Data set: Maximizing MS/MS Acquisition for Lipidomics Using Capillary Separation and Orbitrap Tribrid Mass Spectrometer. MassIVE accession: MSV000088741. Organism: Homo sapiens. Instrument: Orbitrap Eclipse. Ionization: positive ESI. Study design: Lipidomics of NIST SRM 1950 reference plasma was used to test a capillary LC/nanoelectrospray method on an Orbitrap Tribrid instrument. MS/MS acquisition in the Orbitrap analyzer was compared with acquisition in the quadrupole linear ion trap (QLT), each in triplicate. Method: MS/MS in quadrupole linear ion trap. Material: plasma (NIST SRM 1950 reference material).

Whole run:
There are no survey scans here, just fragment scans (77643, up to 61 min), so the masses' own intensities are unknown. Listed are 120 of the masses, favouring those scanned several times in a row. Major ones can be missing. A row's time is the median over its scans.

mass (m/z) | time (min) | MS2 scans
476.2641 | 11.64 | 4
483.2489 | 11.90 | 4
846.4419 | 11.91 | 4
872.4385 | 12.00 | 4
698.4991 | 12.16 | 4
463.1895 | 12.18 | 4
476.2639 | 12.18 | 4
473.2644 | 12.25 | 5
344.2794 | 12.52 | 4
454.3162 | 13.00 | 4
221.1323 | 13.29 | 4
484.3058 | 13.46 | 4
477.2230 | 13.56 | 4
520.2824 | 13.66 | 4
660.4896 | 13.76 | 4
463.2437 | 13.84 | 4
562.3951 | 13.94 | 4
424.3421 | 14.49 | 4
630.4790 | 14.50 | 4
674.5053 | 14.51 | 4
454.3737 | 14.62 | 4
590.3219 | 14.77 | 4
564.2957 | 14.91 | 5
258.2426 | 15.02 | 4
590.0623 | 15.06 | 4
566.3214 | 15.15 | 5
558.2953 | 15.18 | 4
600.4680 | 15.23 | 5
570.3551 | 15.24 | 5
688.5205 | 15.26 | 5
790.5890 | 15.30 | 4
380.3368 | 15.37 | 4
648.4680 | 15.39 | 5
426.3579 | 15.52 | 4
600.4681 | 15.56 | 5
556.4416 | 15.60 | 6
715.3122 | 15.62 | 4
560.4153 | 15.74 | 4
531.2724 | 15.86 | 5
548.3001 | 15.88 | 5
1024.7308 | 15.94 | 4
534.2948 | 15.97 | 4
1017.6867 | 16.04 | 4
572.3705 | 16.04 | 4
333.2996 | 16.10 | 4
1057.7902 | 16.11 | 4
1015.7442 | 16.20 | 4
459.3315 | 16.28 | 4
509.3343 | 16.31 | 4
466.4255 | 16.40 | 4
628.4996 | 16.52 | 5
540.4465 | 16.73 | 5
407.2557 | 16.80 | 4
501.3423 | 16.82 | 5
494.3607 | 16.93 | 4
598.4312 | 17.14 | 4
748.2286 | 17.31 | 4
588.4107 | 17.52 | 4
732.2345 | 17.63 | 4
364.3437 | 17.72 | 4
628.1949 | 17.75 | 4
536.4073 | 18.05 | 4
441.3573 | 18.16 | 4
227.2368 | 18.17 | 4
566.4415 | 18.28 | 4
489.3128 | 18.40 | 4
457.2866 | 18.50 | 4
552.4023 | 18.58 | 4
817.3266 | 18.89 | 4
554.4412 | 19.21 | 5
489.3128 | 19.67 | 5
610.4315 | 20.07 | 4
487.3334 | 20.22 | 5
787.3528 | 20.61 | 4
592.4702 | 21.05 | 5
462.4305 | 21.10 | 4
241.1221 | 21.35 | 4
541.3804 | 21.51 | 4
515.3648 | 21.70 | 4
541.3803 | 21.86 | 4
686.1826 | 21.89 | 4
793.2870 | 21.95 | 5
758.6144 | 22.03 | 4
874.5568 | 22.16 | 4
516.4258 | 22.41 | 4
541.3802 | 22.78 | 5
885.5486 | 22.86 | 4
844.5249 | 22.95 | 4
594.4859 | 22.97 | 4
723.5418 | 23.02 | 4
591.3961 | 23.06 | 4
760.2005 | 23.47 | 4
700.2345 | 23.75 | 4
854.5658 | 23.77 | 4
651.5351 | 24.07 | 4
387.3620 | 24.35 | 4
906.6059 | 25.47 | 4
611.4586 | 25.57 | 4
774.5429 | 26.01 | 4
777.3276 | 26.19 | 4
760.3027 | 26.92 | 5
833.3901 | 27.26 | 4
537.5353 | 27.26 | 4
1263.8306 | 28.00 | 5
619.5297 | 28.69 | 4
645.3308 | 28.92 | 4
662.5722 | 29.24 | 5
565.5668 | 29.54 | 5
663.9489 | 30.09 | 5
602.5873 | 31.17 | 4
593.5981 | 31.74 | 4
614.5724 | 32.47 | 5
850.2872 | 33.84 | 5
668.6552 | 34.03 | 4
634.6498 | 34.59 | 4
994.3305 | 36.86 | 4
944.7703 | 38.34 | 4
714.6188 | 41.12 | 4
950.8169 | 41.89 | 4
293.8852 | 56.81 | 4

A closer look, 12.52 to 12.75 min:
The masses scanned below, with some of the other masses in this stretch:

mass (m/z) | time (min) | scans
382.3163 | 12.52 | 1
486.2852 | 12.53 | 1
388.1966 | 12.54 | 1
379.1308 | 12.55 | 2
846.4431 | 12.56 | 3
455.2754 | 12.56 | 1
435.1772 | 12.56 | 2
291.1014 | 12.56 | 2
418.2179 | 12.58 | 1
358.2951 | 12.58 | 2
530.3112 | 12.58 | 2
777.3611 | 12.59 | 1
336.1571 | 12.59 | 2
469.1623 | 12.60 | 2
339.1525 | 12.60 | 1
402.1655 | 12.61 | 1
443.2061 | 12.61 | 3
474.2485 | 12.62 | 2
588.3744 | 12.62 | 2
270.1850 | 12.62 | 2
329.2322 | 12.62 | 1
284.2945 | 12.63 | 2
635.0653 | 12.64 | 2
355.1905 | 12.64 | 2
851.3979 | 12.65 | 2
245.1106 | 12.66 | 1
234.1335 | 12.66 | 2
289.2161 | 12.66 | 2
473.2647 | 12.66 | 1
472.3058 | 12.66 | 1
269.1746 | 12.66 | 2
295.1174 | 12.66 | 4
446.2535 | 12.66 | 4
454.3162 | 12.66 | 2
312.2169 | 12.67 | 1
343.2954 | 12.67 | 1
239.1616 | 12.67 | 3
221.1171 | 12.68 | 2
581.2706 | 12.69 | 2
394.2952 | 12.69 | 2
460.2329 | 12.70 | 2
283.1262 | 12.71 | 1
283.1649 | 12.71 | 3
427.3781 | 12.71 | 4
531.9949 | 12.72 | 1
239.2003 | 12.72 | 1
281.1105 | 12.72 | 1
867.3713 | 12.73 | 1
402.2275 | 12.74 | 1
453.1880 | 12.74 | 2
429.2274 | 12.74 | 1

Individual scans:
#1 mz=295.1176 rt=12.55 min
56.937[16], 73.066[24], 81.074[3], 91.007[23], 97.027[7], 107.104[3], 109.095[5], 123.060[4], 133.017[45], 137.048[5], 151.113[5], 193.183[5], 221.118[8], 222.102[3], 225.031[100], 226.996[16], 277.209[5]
Reads as siloxane background ion. This scan alone may not settle the call.

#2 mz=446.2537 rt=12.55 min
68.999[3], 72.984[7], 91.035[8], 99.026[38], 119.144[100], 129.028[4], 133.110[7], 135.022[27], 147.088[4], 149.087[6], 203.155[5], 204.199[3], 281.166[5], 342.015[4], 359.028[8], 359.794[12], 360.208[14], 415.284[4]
Composition C25H36NO6+; not identified further. This scan alone may not settle the call. Much of the strong signal is not assigned to this ion.

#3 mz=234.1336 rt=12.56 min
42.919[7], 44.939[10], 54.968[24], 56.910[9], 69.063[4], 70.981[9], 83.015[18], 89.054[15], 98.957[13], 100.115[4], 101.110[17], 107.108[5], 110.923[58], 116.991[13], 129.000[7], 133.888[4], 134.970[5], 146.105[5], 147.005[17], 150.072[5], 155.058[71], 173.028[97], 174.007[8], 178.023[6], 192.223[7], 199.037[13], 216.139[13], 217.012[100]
Ion formula probably C10H20NO5+. Much of the strong signal is not assigned to this ion.

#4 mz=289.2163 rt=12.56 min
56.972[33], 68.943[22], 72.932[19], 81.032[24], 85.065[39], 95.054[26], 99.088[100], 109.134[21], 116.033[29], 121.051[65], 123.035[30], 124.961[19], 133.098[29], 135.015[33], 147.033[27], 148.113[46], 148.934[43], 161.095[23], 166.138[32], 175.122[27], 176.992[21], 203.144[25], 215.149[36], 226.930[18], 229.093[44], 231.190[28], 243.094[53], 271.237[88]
Ion formula probably C19H29O2+. Much of the strong signal is not assigned to this ion.

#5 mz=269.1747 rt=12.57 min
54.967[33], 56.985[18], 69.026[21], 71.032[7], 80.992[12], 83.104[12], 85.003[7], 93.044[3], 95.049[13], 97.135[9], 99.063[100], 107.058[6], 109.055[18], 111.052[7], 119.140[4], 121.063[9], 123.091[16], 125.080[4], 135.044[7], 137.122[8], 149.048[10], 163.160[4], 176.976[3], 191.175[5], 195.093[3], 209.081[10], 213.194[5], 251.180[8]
Ion formula probably C15H25O4+. This scan alone may not settle the call. Much of the strong signal is not assigned to this ion.

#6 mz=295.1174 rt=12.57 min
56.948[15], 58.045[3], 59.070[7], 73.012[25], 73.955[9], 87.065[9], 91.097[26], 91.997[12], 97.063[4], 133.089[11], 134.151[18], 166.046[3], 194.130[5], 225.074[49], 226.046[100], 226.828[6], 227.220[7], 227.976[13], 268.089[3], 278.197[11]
Reads as siloxane background ion. This scan alone may not settle the call.

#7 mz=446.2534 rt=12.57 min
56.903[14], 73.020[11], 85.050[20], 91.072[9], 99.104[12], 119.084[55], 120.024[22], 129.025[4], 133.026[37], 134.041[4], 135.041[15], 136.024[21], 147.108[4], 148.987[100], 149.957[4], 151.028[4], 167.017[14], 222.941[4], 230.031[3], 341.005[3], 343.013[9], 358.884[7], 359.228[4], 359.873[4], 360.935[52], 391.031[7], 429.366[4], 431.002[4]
Composition C25H36NO6+; not identified further. This scan alone may not settle the call. Much of the strong signal is not assigned to this ion.

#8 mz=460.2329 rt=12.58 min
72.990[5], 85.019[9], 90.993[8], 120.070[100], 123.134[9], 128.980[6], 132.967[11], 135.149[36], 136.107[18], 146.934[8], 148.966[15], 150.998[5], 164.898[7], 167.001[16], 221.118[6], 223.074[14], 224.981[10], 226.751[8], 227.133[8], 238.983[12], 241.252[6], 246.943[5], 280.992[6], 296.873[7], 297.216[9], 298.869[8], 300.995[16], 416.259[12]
Ion formula probably C25H34NO7+. This scan alone may not settle the call. Much of the strong signal is not assigned to this ion.

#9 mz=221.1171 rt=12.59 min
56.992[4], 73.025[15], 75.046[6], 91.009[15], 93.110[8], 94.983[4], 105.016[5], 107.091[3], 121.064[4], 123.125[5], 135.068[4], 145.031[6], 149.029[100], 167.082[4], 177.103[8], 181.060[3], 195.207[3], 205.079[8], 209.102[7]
Composition C13H17O3+; not identified further. This scan alone may not settle the call. Much of the strong signal is not assigned to this ion.

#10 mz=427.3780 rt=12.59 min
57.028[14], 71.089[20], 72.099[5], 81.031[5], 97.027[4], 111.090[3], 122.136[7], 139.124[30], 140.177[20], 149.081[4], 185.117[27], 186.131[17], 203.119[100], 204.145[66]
Composition C26H51O4+; not identified further. This scan alone may not settle the call. Much of the strong signal is not assigned to this ion.

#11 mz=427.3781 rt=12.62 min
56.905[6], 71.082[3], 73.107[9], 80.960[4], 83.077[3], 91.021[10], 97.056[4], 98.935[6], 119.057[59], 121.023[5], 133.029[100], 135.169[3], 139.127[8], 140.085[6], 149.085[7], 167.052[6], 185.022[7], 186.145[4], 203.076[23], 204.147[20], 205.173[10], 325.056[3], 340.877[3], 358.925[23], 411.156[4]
Composition C26H51O4+; not identified further. This scan alone may not settle the call. Much of the strong signal is not assigned to this ion.

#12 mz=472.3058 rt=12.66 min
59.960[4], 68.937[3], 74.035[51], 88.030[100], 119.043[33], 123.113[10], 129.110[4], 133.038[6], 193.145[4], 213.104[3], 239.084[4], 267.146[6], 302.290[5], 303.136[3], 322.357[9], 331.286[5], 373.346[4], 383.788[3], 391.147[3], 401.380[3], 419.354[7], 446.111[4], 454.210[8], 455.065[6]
Ion formula probably C28H42NO5+.
Annotated peaks: 88.030 = C7H4+•

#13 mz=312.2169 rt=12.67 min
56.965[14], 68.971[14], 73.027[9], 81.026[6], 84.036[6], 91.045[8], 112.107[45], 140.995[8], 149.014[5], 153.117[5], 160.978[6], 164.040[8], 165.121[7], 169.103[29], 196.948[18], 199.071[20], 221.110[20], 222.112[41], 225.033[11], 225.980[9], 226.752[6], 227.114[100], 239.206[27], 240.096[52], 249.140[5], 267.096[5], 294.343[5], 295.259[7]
Ion formula probably C17H30NO4+. Much of the strong signal is not assigned to this ion.

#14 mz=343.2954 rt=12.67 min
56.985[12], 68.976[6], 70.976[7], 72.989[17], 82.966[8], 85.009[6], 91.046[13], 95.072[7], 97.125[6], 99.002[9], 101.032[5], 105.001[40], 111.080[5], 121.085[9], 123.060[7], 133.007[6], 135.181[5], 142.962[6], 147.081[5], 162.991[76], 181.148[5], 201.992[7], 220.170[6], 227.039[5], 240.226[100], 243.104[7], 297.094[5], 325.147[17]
Ion formula probably C19H39N2O3+. Much of the strong signal is not assigned to this ion.

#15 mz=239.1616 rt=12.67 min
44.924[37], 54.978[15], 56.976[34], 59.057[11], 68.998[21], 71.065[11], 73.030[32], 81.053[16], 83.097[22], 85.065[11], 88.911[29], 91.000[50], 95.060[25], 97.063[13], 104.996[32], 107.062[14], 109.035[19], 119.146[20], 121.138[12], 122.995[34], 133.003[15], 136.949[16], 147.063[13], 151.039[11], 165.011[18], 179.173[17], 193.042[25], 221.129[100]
No annotation.

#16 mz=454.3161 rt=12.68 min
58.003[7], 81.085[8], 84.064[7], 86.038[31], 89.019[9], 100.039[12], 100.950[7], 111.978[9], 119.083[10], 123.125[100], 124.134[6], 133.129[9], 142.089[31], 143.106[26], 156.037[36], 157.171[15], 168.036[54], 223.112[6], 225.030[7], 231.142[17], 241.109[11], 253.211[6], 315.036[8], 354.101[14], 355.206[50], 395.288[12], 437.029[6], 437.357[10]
Unknown.

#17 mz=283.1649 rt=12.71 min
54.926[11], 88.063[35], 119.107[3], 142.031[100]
Ion formula probably C14H23N2O4+. This scan alone may not settle the call. Much of the strong signal is not assigned to this ion.

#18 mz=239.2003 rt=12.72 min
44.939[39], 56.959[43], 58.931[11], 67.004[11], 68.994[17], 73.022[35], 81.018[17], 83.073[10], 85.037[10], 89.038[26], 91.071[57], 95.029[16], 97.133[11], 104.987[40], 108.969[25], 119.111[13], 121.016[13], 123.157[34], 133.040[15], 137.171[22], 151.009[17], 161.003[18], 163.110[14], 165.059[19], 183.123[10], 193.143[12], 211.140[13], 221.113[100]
No annotation.

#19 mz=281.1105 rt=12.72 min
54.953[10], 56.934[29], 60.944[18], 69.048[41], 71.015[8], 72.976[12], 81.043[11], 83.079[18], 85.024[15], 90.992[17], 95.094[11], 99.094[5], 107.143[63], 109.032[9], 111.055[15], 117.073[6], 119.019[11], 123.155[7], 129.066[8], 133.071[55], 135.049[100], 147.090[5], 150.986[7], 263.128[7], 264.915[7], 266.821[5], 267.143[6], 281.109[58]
Not annotated.

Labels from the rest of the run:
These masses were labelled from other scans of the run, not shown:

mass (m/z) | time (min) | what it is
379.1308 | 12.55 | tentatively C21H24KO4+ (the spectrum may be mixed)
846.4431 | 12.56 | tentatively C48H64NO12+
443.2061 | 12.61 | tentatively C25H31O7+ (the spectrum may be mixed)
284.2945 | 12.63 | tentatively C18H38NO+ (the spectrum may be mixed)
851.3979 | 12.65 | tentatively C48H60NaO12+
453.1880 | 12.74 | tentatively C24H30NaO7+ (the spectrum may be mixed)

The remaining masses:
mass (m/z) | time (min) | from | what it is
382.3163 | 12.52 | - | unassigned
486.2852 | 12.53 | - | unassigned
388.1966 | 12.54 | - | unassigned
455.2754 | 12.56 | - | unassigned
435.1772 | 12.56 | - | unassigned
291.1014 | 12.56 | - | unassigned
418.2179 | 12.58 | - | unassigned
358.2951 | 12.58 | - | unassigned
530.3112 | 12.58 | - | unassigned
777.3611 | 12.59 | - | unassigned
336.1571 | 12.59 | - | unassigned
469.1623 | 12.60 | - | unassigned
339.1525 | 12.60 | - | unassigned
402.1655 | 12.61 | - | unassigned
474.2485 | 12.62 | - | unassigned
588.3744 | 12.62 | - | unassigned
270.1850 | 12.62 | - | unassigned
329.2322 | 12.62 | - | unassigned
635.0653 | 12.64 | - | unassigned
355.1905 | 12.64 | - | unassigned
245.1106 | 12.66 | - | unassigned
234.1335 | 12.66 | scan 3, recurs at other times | tentatively C10H20NO5+ (the spectrum may be mixed) (perhaps background, or a peak's tail)
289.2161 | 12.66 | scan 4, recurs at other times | tentatively C19H29O2+ (the spectrum may be mixed) (perhaps background, or a peak's tail)
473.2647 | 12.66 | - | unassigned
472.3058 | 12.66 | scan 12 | tentatively C28H42NO5+
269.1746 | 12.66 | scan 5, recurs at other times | tentatively C15H25O4+ (the spectrum may be mixed) (perhaps background, or a peak's tail)
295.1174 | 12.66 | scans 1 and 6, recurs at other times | probably a siloxane background ion (perhaps background, or a peak's tail)
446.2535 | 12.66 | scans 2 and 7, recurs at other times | probably C25H36NO6+ (the spectrum may be mixed) (perhaps background, or a peak's tail)
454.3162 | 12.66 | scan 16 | unassigned
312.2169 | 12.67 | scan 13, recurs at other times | tentatively C17H30NO4+ (the spectrum may be mixed) (perhaps background, or a peak's tail)
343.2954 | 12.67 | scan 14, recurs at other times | tentatively C19H39N2O3+ (the spectrum may be mixed) (perhaps background, or a peak's tail)
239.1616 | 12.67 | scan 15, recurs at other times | unassigned (perhaps background, or a peak's tail)
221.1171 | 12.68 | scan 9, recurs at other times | probably C13H17O3+ (the spectrum may be mixed) (perhaps background, or a peak's tail)
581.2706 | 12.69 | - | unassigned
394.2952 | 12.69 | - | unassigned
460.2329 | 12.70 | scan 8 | tentatively C25H34NO7+ (the spectrum may be mixed)
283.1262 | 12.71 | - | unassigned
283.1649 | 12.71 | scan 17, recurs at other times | tentatively C14H23N2O4+ (the spectrum may be mixed) (perhaps background, or a peak's tail)
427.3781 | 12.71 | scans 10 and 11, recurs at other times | probably C26H51O4+ (the spectrum may be mixed) (perhaps background, or a peak's tail)
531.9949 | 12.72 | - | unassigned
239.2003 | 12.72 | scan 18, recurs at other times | unassigned (perhaps background, or a peak's tail)
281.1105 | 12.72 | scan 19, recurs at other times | unassigned (perhaps background, or a peak's tail)
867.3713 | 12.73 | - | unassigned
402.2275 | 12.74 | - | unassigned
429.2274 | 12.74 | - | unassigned